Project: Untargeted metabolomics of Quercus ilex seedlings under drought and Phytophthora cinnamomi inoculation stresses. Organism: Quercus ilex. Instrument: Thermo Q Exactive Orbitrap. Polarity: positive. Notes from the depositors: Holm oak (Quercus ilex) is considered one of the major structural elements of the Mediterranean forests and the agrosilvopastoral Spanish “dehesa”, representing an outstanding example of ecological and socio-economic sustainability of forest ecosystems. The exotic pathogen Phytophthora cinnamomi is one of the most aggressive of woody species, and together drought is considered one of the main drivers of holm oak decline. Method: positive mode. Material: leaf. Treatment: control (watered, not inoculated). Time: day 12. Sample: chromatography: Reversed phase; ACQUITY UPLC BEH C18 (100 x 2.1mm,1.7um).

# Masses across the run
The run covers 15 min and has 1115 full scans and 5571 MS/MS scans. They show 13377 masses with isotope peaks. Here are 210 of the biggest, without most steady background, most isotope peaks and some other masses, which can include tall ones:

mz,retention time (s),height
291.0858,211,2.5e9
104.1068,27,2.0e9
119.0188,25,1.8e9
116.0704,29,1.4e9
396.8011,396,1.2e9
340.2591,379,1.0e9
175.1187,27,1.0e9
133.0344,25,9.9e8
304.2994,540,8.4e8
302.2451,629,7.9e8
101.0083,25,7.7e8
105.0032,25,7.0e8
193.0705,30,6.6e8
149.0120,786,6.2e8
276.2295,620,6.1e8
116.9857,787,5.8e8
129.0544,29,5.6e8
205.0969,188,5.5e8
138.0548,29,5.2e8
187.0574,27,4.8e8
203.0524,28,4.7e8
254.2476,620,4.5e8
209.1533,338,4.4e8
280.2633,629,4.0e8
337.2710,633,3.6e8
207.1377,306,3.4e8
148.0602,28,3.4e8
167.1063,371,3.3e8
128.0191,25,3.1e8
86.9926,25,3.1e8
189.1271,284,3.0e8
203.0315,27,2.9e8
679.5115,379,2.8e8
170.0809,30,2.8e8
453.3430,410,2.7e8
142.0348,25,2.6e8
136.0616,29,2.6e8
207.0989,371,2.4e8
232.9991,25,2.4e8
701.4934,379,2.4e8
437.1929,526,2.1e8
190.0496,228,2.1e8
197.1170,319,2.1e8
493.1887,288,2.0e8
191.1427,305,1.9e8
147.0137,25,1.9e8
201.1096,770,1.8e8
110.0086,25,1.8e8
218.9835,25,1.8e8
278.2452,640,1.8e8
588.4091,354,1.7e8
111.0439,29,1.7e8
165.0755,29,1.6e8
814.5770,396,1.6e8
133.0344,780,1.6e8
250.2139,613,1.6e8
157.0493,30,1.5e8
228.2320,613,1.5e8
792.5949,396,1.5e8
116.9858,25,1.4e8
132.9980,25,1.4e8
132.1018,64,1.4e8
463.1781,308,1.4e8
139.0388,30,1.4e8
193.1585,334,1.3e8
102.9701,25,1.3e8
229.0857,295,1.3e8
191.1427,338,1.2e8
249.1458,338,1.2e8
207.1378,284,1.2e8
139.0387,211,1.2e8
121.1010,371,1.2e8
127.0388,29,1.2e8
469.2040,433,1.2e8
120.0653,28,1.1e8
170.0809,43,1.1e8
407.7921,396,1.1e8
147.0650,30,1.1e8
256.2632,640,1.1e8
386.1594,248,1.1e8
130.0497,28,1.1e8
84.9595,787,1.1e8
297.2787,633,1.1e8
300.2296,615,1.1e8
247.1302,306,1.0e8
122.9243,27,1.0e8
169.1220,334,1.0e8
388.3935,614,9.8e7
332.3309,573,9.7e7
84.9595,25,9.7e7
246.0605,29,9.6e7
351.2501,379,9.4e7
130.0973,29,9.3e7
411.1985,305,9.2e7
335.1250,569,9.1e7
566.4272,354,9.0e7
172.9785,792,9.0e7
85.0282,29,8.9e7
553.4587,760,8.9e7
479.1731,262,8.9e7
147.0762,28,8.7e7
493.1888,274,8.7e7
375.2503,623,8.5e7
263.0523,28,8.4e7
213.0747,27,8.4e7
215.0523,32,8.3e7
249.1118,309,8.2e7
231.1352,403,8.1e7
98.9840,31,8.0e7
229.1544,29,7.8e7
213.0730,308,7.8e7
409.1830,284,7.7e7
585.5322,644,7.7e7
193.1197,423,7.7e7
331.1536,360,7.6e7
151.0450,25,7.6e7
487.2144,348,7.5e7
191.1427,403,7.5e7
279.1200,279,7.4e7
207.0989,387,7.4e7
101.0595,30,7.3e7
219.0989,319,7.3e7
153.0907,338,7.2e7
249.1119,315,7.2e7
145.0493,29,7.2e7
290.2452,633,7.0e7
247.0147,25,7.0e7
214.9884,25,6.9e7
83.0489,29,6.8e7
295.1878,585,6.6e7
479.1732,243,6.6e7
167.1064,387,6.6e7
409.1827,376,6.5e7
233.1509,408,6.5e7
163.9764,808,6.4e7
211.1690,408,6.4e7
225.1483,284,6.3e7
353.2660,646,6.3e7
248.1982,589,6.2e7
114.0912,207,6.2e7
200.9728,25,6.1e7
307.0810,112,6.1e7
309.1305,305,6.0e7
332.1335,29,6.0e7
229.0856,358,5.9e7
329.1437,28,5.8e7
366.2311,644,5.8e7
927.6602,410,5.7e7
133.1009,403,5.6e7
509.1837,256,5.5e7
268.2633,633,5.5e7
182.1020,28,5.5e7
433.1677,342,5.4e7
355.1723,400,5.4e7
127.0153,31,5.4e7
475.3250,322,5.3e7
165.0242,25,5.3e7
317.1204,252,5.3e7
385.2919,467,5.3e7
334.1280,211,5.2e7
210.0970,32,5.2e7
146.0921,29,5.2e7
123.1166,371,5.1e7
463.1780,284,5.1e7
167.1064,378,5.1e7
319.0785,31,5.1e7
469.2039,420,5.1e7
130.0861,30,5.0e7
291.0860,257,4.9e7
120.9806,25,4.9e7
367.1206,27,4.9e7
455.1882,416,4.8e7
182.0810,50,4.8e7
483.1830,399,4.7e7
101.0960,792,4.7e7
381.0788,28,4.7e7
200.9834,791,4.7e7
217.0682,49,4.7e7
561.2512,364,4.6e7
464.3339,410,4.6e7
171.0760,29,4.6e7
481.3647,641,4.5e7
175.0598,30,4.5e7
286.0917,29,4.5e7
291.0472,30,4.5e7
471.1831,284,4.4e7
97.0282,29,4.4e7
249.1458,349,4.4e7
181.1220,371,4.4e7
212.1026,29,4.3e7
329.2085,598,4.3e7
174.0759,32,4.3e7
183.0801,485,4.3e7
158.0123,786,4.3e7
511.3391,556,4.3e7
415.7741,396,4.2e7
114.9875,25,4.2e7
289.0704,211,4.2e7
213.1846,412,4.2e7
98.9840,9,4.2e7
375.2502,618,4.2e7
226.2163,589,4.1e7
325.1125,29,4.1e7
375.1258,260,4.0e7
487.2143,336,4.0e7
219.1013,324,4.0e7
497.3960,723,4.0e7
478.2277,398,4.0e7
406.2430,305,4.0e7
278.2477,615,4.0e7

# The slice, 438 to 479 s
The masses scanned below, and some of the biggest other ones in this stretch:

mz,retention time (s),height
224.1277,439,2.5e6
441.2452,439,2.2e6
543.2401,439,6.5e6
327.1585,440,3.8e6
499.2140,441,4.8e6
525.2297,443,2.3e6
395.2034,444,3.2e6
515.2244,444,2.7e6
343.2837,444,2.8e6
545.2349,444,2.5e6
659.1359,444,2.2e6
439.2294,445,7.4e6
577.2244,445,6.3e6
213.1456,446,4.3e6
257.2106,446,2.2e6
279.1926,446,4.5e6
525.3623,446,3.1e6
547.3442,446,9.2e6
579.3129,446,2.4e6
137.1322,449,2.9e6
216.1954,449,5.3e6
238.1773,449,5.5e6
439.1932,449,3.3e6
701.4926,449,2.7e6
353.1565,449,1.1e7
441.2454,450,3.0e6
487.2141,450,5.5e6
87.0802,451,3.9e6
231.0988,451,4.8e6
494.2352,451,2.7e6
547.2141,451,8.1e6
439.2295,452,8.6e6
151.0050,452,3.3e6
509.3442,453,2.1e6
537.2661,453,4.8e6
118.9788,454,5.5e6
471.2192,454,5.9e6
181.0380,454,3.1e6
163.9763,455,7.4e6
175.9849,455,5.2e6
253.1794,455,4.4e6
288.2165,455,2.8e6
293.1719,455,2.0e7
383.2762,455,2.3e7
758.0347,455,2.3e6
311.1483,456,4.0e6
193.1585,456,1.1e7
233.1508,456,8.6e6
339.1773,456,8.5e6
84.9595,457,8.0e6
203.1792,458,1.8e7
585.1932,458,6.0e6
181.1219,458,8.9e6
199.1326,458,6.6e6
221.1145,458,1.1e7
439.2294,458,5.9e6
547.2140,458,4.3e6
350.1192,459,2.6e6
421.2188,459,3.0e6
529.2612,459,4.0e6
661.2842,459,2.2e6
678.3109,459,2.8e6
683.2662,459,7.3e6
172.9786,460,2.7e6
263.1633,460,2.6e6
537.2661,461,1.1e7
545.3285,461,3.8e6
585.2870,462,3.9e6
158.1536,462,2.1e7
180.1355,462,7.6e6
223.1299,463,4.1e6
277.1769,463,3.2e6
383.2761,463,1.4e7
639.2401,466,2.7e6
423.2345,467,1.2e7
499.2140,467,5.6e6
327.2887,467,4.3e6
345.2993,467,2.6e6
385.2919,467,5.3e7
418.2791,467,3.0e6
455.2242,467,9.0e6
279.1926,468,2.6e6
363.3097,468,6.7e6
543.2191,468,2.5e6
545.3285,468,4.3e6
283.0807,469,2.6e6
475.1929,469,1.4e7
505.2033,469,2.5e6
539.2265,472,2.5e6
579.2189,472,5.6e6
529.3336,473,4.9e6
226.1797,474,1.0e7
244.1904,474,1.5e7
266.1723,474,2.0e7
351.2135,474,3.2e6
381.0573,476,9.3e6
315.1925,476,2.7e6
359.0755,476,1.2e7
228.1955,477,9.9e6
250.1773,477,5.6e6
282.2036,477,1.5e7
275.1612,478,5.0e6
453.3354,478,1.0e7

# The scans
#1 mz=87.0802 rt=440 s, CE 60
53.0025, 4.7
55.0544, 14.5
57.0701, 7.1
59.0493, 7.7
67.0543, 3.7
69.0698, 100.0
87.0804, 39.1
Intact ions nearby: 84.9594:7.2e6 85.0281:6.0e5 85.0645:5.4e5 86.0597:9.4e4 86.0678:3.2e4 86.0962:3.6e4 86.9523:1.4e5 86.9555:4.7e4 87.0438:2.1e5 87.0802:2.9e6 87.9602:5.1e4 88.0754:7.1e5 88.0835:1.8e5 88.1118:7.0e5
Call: Likely formula C5H10O ([M+H]+, ion C5H11O+). Estimated probability 0.99.
Structure candidates for C5H10O [M+H]+, most likely first:
Cyclopentanol, OC1CCCC1, p=25%
2-Methyltetrahydrofuran, CC1CCCO1, p=5%
Isoprenol, C=C(C)CCO, p=4%
Tetrahydropyran, C1CCOCC1, p=3%
something else, p=63%
Peak assignments:
87.0804 = C5H11O+ (precursor)
69.0698 = C5H9+
59.0493 = C3H7O+
57.0701 = C4H9+
55.0544 = C4H7+

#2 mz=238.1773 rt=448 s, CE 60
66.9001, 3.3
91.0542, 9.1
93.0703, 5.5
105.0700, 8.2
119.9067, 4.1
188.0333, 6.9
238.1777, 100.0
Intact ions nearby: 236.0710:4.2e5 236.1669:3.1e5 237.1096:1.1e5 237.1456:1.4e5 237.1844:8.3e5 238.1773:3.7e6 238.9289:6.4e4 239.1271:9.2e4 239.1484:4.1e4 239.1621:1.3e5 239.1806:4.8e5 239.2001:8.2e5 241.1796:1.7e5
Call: The ion is C12H25NNaO2+. This ion alone may not settle the call. Estimated probability 0.98.
Peak assignments:
238.1777 = C12H25NNaO2+ (precursor)
105.0700 = C8H9+
93.0703 = C7H9+
91.0542 = C7H7+

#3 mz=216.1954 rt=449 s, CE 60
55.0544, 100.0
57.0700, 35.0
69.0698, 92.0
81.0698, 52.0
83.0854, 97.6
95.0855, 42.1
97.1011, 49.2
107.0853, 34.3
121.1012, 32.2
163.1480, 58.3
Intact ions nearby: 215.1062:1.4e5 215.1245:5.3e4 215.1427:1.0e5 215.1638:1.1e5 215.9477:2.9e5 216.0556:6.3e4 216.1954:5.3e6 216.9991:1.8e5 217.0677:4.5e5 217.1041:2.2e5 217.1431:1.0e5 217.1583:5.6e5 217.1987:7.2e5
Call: The ion is C12H26NO2+. Estimated probability 1.00.
Peak assignments:
163.1480 = C12H19+
121.1012 = C9H13+
107.0853 = C8H11+
97.1011 = C7H13+
95.0855 = C7H11+
83.0854 = C6H11+
81.0698 = C6H9+
69.0698 = C5H9+
57.0700 = C4H9+
55.0544 = C4H7+

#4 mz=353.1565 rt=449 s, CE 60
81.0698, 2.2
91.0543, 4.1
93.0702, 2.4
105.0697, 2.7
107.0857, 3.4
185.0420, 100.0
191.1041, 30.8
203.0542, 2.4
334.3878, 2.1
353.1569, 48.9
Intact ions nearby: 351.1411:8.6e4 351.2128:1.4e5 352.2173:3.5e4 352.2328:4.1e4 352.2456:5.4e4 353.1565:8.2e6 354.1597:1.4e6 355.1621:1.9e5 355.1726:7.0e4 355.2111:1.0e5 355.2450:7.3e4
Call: Likely formula C16H26O7 ([M+Na]+, ion C16H26NaO7+). Estimated probability 0.98.
Peak assignments:
353.1569 = C16H26NaO7+ (precursor)
191.1041 = C10H16NaO2+
185.0420 = C6H10NaO5+
91.0543 = C7H7+

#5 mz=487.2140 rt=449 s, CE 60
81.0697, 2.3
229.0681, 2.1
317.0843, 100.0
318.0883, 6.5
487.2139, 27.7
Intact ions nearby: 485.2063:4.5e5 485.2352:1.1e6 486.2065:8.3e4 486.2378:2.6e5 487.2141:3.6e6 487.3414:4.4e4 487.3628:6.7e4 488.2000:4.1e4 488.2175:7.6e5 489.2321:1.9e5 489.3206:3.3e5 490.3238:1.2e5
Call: Likely formula C21H36O11 ([M+Na]+, ion C21H36NaO11+). Estimated probability 0.97.
Peak assignments:
487.2139 = C21H36NaO11+ (precursor)
317.0843 = C11H18NaO9+

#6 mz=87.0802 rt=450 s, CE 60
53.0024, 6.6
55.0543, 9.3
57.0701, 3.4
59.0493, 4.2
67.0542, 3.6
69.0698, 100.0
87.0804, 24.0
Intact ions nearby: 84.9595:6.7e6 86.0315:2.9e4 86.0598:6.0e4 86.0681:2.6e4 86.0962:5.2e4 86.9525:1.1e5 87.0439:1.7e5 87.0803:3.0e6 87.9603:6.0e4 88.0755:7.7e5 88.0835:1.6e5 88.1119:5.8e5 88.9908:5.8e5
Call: Likely formula C5H10O ([M+H]+, ion C5H11O+). Estimated probability 0.99.
Structure candidates for C5H10O [M+H]+, most likely first:
Cyclopentanol, OC1CCCC1, p=25%
2-Methyltetrahydrofuran, CC1CCCO1, p=5%
Isoprenol, C=C(C)CCO, p=4%
Tetrahydropyran, C1CCOCC1, p=3%
something else, p=63%
Peak assignments:
87.0804 = C5H11O+ (precursor)
69.0698 = C5H9+
59.0493 = C3H7O+
55.0543 = C4H7+

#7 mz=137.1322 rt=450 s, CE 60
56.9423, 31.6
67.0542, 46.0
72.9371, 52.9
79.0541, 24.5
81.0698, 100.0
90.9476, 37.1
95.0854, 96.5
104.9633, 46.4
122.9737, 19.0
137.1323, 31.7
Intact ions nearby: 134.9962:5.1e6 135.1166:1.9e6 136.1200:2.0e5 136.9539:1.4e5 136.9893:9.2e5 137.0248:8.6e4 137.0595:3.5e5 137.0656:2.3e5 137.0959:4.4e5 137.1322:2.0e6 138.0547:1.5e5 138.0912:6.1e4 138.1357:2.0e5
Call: The ion is C10H17+. Estimated probability 1.00.
Peak assignments:
137.1323 = C10H17+ (precursor)
95.0854 = C7H11+
81.0698 = C6H9+
79.0541 = C6H7+
67.0542 = C5H7+

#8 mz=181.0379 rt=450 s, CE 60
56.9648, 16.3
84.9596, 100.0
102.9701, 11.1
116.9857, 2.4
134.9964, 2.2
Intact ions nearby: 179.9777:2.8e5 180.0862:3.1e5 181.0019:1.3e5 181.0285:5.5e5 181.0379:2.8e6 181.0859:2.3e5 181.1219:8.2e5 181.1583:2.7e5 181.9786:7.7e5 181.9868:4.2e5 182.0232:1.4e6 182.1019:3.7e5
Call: Reads as inorganic or metal-containing ion. Estimated probability 0.80.

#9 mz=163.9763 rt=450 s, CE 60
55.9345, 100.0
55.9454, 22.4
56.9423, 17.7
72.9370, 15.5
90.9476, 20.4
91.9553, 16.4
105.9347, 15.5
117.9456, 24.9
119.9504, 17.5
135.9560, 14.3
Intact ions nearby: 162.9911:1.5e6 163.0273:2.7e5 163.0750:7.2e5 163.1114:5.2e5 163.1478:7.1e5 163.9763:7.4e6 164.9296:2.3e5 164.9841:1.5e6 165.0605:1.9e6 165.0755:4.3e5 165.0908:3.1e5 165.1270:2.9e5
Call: Reads as inorganic or metal-containing ion. Estimated probability 0.80.

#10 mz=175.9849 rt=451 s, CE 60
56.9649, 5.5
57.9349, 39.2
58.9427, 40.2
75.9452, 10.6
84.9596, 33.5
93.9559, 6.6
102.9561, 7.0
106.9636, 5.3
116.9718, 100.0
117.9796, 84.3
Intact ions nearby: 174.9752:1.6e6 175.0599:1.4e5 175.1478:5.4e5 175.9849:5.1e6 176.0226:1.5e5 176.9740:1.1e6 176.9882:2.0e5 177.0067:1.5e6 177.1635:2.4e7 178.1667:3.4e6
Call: Reads as inorganic or metal-containing ion. Estimated probability 0.80.

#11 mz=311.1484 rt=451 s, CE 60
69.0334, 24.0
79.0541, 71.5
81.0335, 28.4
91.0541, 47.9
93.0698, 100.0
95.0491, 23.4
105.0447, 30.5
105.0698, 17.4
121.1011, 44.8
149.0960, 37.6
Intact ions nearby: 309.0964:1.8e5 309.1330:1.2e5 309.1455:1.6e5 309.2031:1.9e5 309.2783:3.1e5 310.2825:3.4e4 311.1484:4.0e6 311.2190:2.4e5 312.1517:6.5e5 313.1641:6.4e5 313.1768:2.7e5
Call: The ion is C16H23O6+. Estimated probability 0.99.
Peak assignments:
149.0960 = C10H13O+
121.1011 = C9H13+
105.0698 = C8H9+
95.0491 = C6H7O+
93.0698 = C7H9+
91.0541 = C7H7+
81.0335 = C5H5O+
79.0541 = C6H7+
69.0334 = C4H5O+

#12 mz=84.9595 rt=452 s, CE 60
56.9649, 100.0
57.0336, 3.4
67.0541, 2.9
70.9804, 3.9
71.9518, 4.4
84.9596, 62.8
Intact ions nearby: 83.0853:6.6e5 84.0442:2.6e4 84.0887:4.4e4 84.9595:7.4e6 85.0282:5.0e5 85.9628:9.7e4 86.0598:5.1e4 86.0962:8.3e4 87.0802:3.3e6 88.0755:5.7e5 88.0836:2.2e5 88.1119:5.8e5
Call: Reads as inorganic or metal-containing ion. Estimated probability 0.80.

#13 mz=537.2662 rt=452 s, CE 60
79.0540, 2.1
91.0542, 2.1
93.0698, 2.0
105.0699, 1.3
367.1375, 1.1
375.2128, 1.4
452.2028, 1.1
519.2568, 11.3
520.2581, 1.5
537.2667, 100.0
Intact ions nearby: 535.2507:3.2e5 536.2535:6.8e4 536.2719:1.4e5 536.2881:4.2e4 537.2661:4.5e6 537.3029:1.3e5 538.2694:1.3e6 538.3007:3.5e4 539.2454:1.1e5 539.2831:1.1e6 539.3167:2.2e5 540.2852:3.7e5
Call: Tentative composition C26H42NaO10+. Estimated probability 0.83.
Peak assignments:
537.2667 = C26H42NaO10+ (precursor)
519.2568 = C26H40NaO9+
375.2128 = C20H32NaO5+
367.1375 = C18H23O8+
105.0699 = C8H9+
93.0698 = C7H9+
91.0542 = C7H7+
79.0540 = C6H7+

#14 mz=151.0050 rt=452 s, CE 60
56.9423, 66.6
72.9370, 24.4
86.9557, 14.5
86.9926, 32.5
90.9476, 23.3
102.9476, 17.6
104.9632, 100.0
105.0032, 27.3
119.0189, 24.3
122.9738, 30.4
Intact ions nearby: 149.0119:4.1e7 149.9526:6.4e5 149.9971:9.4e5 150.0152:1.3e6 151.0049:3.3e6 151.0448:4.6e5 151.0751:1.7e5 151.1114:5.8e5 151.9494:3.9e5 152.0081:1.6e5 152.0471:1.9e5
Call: Reads as inorganic or metal-containing ion. Estimated probability 0.80.

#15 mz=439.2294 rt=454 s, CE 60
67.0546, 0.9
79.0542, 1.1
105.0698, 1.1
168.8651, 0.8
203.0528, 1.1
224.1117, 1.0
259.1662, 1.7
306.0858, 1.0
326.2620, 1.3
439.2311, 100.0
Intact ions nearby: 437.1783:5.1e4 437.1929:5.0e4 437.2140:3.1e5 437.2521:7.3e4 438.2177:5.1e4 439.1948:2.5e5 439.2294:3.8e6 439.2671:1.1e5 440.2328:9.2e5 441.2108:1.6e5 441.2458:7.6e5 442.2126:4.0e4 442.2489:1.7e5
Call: Likely formula C21H36O8 ([M+Na]+, ion C21H36NaO8+). Estimated probability 0.92. Likely class: Prenol lipids. This scan alone may not settle the call.
Peak assignments:
439.2311 = C21H36NaO8+ (precursor)
259.1662 = C15H24NaO2+
203.0528 = C6H12NaO6+
105.0698 = C8H9+
79.0542 = C6H7+
67.0546 = C5H7+

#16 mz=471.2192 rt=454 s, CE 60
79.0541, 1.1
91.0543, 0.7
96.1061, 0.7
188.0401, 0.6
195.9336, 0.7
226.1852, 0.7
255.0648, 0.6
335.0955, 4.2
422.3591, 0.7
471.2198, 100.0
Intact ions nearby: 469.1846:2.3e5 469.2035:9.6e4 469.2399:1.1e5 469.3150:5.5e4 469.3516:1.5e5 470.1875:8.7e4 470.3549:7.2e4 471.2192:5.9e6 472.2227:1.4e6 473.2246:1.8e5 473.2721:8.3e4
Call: Tentative composition C21H36NaO10+. Estimated probability 0.50.
Peak assignments:
471.2198 = C21H36NaO10+ (precursor)
335.0955 = C11H20NaO10+
255.0648 = C15H11O4+
91.0543 = C7H7+
79.0541 = C6H7+

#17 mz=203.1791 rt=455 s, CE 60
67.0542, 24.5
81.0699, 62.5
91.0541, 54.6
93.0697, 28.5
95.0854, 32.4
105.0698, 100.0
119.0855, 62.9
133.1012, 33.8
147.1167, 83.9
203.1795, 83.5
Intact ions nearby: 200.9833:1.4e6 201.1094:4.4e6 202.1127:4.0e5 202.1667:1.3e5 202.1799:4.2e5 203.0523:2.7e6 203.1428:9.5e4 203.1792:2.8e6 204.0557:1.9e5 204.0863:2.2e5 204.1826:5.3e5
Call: The ion is C15H23+. Estimated probability 1.00.
Peak assignments:
203.1795 = C15H23+ (precursor)
147.1167 = C11H15+
133.1012 = C10H13+
119.0855 = C9H11+
105.0698 = C8H9+
95.0854 = C7H11+
93.0697 = C7H9+
91.0541 = C7H7+
81.0699 = C6H9+
67.0542 = C5H7+

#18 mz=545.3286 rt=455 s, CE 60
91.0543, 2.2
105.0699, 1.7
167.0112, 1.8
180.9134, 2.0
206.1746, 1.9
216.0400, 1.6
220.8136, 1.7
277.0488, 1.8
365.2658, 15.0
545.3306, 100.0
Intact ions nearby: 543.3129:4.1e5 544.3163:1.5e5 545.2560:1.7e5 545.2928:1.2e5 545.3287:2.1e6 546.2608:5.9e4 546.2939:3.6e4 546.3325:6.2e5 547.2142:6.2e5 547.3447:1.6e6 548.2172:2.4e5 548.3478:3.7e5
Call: Mass differences fit C6H12O6 to 365.2658. Fragments with one fitting formula: 105.0699 C8H9+, 91.0543 C7H7+.

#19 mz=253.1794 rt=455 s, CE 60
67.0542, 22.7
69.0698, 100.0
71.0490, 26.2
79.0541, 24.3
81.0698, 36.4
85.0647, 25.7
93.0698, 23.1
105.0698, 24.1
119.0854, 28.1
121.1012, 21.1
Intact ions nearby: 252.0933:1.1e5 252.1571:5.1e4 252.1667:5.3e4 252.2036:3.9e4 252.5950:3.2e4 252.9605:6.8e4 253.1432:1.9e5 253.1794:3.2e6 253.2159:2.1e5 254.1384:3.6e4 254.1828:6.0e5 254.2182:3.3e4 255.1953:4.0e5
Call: The ion is C15H25O3+. Estimated probability 1.00.
Peak assignments:
121.1012 = C9H13+
119.0854 = C9H11+
105.0698 = C8H9+
93.0698 = C7H9+
85.0647 = C5H9O+
81.0698 = C6H9+
79.0541 = C6H7+
71.0490 = C4H7O+
69.0698 = C5H9+
67.0542 = C5H7+

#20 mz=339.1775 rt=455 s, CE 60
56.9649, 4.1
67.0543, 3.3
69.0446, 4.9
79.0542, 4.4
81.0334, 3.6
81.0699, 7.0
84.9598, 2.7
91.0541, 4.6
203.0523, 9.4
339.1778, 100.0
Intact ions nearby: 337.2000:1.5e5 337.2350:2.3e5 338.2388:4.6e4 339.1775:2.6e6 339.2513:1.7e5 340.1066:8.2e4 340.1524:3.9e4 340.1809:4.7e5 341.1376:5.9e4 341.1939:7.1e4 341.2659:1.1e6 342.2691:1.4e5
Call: Likely formula C16H28O6 ([M+Na]+, ion C16H28NaO6+). This ion alone may not settle the call. Estimated probability 0.90.
Peak assignments:
339.1778 = C16H28NaO6+ (precursor)
203.0523 = C6H12NaO6+
91.0541 = C7H7+
81.0699 = C6H9+
81.0334 = C5H5O+
79.0542 = C6H7+
67.0543 = C5H7+

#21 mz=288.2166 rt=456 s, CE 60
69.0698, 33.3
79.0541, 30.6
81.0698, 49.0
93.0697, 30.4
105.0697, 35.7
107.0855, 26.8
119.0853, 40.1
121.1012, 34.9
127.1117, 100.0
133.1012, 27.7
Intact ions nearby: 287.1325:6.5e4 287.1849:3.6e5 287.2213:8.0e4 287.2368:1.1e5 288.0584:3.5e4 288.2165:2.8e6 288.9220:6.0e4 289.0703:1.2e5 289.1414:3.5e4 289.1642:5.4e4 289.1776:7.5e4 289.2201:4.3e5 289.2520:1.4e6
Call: The ion is C15H30NO4+. Estimated probability 1.00.
Peak assignments:
133.1012 = C10H13+
127.1117 = C8H15O+
121.1012 = C9H13+
119.0853 = C9H11+
107.0855 = C8H11+
105.0697 = C8H9+
93.0697 = C7H9+
81.0698 = C6H9+
79.0541 = C6H7+
69.0698 = C5H9+

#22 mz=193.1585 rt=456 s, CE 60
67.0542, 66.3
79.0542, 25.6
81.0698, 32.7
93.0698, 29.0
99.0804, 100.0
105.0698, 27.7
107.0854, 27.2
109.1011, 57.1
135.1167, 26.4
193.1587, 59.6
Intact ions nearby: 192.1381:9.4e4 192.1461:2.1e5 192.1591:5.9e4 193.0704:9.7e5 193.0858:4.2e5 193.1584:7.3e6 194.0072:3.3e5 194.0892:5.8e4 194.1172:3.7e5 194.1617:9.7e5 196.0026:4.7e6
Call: Likely formula C13H20O ([M+H]+, ion C13H21O+). Estimated probability 0.89.
Structure candidates for C13H20O [M+H]+, most likely first:
Ionone, CC(=O)C=CC1C(C)=CCCC1(C)C, p=9%
pseudoionone, CC(=O)C=CC=C(C)CCC=C(C)C, p=9%
something else, p=82%
Peak assignments:
193.1587 = C13H21O+ (precursor)
135.1167 = C10H15+
109.1011 = C8H13+
107.0854 = C8H11+
105.0698 = C8H9+
99.0804 = C6H11O+
93.0698 = C7H9+
81.0698 = C6H9+
79.0542 = C6H7+
67.0542 = C5H7+

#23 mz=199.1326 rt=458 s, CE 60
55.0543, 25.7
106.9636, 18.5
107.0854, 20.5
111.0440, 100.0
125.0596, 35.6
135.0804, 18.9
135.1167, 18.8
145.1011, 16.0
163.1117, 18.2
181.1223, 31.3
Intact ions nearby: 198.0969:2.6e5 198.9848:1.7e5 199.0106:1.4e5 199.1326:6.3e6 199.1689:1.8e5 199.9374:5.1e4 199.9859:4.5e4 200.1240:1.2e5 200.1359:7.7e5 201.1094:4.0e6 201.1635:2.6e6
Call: The ion is C11H19O3+. Estimated probability 1.00.
Peak assignments:
181.1223 = C11H17O2+
163.1117 = C11H15O+
145.1011 = C11H13+
135.1167 = C10H15+
135.0804 = C9H11O+
125.0596 = C7H9O2+
111.0440 = C6H7O2+
107.0854 = C8H11+
55.0543 = C4H7+

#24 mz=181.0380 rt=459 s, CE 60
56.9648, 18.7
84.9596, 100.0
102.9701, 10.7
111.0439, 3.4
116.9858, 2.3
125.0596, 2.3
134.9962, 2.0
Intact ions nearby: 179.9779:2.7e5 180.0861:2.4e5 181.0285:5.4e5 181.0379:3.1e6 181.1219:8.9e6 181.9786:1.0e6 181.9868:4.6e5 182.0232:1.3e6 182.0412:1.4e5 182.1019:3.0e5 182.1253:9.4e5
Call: Reads as inorganic or metal-containing ion. Estimated probability 0.80. The spectrum may be mixed.

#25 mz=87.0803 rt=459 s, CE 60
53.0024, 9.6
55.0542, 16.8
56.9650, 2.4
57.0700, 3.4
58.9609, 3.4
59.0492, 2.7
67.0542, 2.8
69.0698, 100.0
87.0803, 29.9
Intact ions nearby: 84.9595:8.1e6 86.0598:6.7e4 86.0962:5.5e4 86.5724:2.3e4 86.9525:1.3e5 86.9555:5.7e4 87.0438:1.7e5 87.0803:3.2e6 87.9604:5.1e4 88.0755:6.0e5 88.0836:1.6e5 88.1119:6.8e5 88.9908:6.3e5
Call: Likely formula C5H10O ([M+H]+, ion C5H11O+). Estimated probability 0.98.
Structure candidates for C5H10O [M+H]+, most likely first:
Cyclopentanol, OC1CCCC1, p=25%
2-Methyltetrahydrofuran, CC1CCCO1, p=5%
Isoprenol, C=C(C)CCO, p=4%
Tetrahydropyran, C1CCOCC1, p=3%
something else, p=63%
Peak assignments:
87.0803 = C5H11O+ (precursor)
69.0698 = C5H9+
55.0542 = C4H7+

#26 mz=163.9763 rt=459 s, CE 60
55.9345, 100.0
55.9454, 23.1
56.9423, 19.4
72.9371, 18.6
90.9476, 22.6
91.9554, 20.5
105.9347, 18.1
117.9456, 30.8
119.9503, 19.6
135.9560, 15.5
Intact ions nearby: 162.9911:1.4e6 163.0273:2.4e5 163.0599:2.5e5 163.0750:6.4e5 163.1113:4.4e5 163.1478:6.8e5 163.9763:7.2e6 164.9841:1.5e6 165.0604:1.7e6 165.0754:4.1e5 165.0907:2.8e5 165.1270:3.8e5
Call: Reads as inorganic or metal-containing ion. Estimated probability 0.80.

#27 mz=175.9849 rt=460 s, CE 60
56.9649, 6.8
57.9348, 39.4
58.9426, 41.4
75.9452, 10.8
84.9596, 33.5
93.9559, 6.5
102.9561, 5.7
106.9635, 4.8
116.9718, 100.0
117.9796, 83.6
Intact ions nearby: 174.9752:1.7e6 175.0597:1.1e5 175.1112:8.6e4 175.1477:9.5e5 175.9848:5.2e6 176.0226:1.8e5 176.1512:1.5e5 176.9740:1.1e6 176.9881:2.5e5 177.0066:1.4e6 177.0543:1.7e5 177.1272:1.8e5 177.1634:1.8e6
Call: Reads as inorganic or metal-containing ion. Estimated probability 0.80.

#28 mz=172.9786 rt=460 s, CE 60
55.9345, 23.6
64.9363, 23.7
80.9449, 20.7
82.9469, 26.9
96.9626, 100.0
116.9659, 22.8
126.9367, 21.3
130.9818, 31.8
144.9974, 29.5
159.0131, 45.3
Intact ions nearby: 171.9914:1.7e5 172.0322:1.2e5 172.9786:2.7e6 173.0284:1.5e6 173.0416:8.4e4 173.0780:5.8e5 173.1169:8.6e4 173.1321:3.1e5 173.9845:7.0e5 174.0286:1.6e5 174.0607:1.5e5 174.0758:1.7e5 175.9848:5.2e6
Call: Reads as inorganic or metal-containing ion. Estimated probability 0.80. The spectrum may be mixed.

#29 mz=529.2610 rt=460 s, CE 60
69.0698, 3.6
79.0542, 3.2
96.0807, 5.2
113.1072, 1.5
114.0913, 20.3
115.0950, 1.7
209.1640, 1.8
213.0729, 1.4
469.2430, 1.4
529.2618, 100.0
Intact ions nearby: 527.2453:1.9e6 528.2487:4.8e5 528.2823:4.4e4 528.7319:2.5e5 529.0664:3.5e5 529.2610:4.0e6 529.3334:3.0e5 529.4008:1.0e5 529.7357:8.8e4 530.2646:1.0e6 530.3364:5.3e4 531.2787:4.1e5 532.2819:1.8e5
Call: Fragments with one fitting formula: 114.0913 C6H12NO+, 113.1072 C6H13N2+, 96.0807 C6H10N+, 79.0542 C6H7+, 69.0698 C5H9+. Candidate ion formulas, none certain: C22H37N6O9+, score 0.21.

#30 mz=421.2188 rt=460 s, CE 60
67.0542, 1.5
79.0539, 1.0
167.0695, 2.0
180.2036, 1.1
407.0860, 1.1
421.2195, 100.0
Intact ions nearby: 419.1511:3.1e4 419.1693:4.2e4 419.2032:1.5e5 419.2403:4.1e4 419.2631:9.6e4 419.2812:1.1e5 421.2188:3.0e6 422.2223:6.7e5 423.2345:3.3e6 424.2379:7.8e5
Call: Tentative composition C21H34NaO7+. This ion alone may not settle the call. Estimated probability 0.71.
Peak assignments:
421.2195 = C21H34NaO7+ (precursor)
167.0695 = C9H11O3+
79.0539 = C6H7+
67.0542 = C5H7+

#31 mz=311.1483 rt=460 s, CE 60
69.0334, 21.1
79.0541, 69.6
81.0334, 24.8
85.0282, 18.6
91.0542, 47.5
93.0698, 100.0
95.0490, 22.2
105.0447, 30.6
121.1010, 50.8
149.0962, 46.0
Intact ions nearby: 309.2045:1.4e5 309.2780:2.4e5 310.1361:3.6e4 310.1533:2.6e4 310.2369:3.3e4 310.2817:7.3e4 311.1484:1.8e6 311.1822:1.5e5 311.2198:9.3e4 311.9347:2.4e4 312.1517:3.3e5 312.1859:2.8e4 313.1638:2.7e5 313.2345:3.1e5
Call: The ion is C16H23O6+. Estimated probability 0.99.
Peak assignments:
149.0962 = C10H13O+
121.1010 = C9H13+
95.0490 = C6H7O+
93.0698 = C7H9+
91.0542 = C7H7+
85.0282 = C4H5O2+
81.0334 = C5H5O+
79.0541 = C6H7+
69.0334 = C4H5O+

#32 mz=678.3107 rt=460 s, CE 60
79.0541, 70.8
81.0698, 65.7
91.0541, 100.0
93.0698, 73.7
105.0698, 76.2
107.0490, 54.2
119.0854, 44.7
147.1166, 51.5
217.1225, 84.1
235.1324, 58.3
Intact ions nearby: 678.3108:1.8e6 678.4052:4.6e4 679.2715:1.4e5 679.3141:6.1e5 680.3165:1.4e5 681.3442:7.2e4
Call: Likely formula C34H44O13 ([M+NH4]+, ion C34H48NO13+). This ion alone may not settle the call. Estimated probability 0.77.
Peak assignments:
235.1324 = C14H19O3+
217.1225 = C14H17O2+
147.1166 = C11H15+
119.0854 = C9H11+
107.0490 = C7H7O+
105.0698 = C8H9+
93.0698 = C7H9+
91.0541 = C7H7+
81.0698 = C6H9+
79.0541 = C6H7+

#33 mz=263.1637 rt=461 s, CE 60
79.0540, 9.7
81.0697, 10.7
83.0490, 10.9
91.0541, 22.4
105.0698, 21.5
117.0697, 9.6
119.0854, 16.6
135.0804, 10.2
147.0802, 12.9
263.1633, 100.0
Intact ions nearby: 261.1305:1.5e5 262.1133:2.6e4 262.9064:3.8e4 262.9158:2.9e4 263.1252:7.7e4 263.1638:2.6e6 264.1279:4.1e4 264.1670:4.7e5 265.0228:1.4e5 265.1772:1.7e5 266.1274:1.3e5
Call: The ion is C16H23O3+. Estimated probability 1.00.
Peak assignments:
263.1633 = C16H23O3+ (precursor)
147.0802 = C10H11O+
135.0804 = C9H11O+
119.0854 = C9H11+
117.0697 = C9H9+
105.0698 = C8H9+
91.0541 = C7H7+
83.0490 = C5H7O+
81.0697 = C6H9+
79.0540 = C6H7+

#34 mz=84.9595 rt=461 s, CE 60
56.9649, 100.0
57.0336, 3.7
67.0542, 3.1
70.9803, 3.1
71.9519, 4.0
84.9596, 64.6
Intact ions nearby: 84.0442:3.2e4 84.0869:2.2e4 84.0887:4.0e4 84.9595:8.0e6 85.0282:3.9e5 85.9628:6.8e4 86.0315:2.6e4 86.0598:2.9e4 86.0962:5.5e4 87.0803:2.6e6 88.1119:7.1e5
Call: Reads as inorganic or metal-containing ion. Estimated probability 0.80.

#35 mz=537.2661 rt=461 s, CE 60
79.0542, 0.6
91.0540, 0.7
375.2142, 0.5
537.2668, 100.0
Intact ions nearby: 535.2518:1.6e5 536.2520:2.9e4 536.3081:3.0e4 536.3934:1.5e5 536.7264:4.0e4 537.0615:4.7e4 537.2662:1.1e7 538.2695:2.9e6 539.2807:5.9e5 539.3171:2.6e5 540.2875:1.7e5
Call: Tentative composition C26H42NaO10+. Estimated probability 0.81.
Peak assignments:
537.2668 = C26H42NaO10+ (precursor)
375.2142 = C20H32NaO5+
91.0540 = C7H7+
79.0542 = C6H7+

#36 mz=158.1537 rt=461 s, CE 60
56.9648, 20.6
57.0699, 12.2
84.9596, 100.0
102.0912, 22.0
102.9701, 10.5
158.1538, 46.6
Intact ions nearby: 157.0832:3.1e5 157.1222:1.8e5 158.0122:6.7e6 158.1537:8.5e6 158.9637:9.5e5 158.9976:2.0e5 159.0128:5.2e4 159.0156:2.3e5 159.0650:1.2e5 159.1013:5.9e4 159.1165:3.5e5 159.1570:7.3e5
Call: Tentative composition C9H20NO+. This spectrum alone may not be enough to confirm it. Much of the strong signal is not assigned to this ion.

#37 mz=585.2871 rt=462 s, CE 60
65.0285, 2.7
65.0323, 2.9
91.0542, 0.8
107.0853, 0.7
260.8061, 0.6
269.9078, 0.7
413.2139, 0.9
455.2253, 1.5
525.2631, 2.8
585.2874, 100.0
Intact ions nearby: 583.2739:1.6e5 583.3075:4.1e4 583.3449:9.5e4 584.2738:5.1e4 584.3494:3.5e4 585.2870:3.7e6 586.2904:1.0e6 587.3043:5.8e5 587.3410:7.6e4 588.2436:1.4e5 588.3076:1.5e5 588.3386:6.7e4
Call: Fragments with one fitting formula: 107.0853 C8H11+, 91.0542 C7H7+. Possible markers: 91.0542 (benzyl or tropylium).

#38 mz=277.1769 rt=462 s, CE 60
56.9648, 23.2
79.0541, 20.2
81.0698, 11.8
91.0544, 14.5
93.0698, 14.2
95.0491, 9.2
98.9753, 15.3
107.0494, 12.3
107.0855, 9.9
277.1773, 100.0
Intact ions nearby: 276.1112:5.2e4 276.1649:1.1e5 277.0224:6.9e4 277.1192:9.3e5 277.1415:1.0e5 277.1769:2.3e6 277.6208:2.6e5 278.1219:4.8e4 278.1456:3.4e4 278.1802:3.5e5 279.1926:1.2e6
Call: Tentative composition C15H26NaO3+. Possibly formed in the source. Estimated probability 0.78.
Peak assignments:
277.1773 = C15H26NaO3+ (precursor)
107.0855 = C8H11+
107.0494 = C7H7O+
95.0491 = C6H7O+
93.0698 = C7H9+
91.0544 = C7H7+
81.0698 = C6H9+
79.0541 = C6H7+

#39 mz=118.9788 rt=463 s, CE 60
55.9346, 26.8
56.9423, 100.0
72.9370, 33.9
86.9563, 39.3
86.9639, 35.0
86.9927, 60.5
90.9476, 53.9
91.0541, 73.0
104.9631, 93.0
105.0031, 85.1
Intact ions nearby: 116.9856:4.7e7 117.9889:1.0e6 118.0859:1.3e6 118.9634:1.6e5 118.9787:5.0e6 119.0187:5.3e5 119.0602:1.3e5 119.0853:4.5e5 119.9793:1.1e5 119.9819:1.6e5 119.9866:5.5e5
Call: Reads as inorganic or metal-containing ion. Estimated probability 0.80.

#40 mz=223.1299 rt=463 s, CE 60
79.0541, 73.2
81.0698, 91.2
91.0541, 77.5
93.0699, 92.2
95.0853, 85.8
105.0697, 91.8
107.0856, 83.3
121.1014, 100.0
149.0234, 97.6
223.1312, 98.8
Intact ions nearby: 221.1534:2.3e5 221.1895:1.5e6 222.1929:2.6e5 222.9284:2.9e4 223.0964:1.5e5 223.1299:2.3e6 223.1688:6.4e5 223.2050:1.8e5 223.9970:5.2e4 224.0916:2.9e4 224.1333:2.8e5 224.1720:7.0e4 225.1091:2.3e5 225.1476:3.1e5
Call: Fragments with one fitting formula: 95.0853 C7H11+, 81.0698 C6H9+.

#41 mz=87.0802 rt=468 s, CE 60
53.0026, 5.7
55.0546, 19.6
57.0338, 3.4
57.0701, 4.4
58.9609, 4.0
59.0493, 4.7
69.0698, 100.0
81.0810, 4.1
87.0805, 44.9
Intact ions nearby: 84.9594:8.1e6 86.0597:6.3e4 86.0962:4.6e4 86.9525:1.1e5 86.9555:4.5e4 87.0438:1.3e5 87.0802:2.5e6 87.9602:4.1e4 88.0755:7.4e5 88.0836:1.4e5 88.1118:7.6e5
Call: Likely formula C5H10O ([M+H]+, ion C5H11O+). Estimated probability 0.97.
Structure candidates for C5H10O [M+H]+, most likely first:
Cyclopentanol, OC1CCCC1, p=25%
2-Methyltetrahydrofuran, CC1CCCO1, p=5%
Isoprenol, C=C(C)CCO, p=4%
Tetrahydropyran, C1CCOCC1, p=3%
something else, p=63%
Peak assignments:
87.0805 = C5H11O+ (precursor)
69.0698 = C5H9+
59.0493 = C3H7O+
57.0701 = C4H9+
55.0546 = C4H7+

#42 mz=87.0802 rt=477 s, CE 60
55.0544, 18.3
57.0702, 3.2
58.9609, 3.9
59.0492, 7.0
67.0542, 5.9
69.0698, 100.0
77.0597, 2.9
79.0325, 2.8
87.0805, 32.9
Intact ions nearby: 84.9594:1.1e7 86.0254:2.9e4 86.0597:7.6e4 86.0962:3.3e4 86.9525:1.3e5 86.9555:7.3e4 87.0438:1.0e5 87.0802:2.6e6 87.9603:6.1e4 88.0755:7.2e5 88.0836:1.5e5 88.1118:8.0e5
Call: Likely formula C5H10O ([M+H]+, ion C5H11O+). Estimated probability 0.97.
Structure candidates for C5H10O [M+H]+, most likely first:
Cyclopentanol, OC1CCCC1, p=25%
2-Methyltetrahydrofuran, CC1CCCO1, p=5%
Isoprenol, C=C(C)CCO, p=4%
Tetrahydropyran, C1CCOCC1, p=3%
something else, p=63%
Peak assignments:
87.0805 = C5H11O+ (precursor)
69.0698 = C5H9+
59.0492 = C3H7O+
55.0544 = C4H7+

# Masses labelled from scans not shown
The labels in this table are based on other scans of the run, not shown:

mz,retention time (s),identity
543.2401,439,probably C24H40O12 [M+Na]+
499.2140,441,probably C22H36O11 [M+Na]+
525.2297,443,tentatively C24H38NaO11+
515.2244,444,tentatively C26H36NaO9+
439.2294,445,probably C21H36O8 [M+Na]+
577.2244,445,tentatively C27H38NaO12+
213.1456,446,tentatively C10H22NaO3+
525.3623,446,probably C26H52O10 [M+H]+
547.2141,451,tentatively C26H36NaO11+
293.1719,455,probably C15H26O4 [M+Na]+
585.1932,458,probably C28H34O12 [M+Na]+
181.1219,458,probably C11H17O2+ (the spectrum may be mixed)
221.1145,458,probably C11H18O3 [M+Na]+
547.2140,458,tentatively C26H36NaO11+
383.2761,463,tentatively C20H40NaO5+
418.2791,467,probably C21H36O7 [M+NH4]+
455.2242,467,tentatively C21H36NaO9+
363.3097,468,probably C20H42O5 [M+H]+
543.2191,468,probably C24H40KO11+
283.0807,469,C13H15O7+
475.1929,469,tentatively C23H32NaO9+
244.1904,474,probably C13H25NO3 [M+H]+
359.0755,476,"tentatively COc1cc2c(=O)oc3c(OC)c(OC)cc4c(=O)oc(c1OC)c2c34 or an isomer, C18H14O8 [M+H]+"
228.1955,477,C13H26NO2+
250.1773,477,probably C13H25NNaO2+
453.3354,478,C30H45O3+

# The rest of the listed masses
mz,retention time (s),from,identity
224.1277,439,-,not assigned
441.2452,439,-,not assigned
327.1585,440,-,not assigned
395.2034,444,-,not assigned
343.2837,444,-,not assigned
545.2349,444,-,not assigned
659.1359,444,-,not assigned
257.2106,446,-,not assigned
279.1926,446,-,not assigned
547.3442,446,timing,probably [M+Na]+ of the molecule that gives 525.3623 (C26H52O10)
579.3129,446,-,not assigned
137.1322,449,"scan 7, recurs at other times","C10H17+ (perhaps background, or a peak's tail)"
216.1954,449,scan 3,C12H26NO2+
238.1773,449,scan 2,probably C12H25NNaO2+
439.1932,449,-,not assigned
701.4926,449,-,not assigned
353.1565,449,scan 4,probably C16H26O7 [M+Na]+
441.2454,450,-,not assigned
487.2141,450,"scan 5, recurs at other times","probably C21H36O11 [M+Na]+ (perhaps background, or a peak's tail)"
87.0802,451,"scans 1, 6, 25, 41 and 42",probably C5H10O [M+H]+
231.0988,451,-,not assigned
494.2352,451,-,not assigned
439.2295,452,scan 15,probably C21H36O8 [M+Na]+
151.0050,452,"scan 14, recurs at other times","probably an inorganic or metal-containing ion (perhaps background, or a peak's tail)"
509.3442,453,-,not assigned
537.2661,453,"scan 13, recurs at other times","tentatively C26H42NaO10+ (perhaps background, or a peak's tail)"
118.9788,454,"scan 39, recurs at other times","probably an inorganic or metal-containing ion (perhaps background, or a peak's tail)"
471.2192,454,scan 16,tentatively C21H36NaO10+
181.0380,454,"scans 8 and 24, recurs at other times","probably an inorganic or metal-containing ion (perhaps background, or a peak's tail)"
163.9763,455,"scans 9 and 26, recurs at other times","probably an inorganic or metal-containing ion (perhaps background, or a peak's tail)"
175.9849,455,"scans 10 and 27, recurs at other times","probably an inorganic or metal-containing ion (perhaps background, or a peak's tail)"
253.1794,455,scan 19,C15H25O3+
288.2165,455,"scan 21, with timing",probably [M+NH4]+ of the molecule that gives 293.1719 (C15H26O4)
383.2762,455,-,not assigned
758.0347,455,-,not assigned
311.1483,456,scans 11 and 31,C16H23O6+
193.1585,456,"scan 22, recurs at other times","probably C13H20O [M+H]+ (perhaps background, or a peak's tail)"
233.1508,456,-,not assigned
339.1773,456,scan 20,probably C16H28O6 [M+Na]+
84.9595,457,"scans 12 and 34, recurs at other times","probably an inorganic or metal-containing ion (perhaps background, or a peak's tail)"
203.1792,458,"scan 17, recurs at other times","C15H23+ (perhaps background, or a peak's tail)"
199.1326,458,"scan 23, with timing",probably [M+H]+ of the molecule that gives 221.1145 (C11H18O3)
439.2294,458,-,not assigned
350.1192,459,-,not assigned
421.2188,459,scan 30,tentatively C21H34NaO7+
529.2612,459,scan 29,not assigned
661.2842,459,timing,probably [M+H]+ of the molecule that gives 678.3109 (C34H44O13)
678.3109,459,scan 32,probably C34H44O13 [M+NH4]+
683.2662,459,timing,probably [M+Na]+ of the molecule that gives 678.3109 (C34H44O13)
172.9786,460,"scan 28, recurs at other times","probably an inorganic or metal-containing ion (perhaps background, or a peak's tail)"
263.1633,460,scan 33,C16H23O3+
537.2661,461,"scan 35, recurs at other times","tentatively C26H42NaO10+ (perhaps background, or a peak's tail)"
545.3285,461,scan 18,not assigned
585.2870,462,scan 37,not assigned
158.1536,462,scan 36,tentatively C9H20NO+ (the spectrum may be mixed)
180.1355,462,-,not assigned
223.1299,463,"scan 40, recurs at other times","not assigned (perhaps background, or a peak's tail)"
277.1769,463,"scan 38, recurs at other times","tentatively C15H26NaO3+ (perhaps background, or a peak's tail)"
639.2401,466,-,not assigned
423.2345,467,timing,probably [M+Na]+ of the molecule that gives 418.2791 (C21H36O7)
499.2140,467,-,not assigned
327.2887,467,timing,probably [M+H-2H2O]+ of the molecule that gives 363.3097 (C20H42O5)
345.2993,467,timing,probably [M+H-H2O]+ of the molecule that gives 363.3097 (C20H42O5)
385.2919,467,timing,probably [M+Na]+ of the molecule that gives 363.3097 (C20H42O5)
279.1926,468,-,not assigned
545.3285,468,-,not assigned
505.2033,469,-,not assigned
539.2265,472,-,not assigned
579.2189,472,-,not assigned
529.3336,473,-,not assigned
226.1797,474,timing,probably [M+H-H2O]+ of the molecule that gives 244.1904 (C13H25NO3)
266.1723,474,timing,probably [M+Na]+ of the molecule that gives 244.1904 (C13H25NO3)
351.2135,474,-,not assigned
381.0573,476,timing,probably [M+Na]+ of the molecule that gives 359.0755 (C18H14O8)
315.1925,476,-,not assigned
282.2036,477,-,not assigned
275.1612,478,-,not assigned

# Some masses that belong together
- At 446 s, 2 masses probably come from one molecule, C26H52O10: 525.3623 [M+H]+ and 547.3442 [M+Na]+.
- At 455 s, 2 masses probably come from one molecule, C15H26O4: 293.1719 [M+Na]+ and 288.2165 [M+NH4]+.
- At 458 s, 2 masses probably come from one molecule, C11H18O3: 221.1145 [M+Na]+ and 199.1326 [M+H]+.
- At 459 s, 3 masses probably come from one molecule, C34H44O13: 678.3109 [M+NH4]+, 661.2842 [M+H]+ and 683.2662 [M+Na]+.
- At 467 s, 2 masses probably come from one molecule, C21H36O7: 418.2791 [M+NH4]+ and 423.2345 [M+Na]+.
- At 468 s, 4 masses probably come from one molecule, C20H42O5: 363.3097 [M+H]+, 385.2919 [M+Na]+, 345.2993 [M+H-H2O]+ and 327.2887 [M+H-2H2O]+.
- At 474 s, 3 masses probably come from one molecule, C13H25NO3: 244.1904 [M+H]+, 266.1723 [M+Na]+ and 226.1797 [M+H-H2O]+.
- At 476 s, 2 masses probably come from one molecule, tentatively COc1cc2c(=O)oc3c(OC)c(OC)cc4c(=O)oc(c1OC)c2c34 or an isomer (C18H14O8): 359.0755 [M+H]+ and 381.0573 [M+Na]+.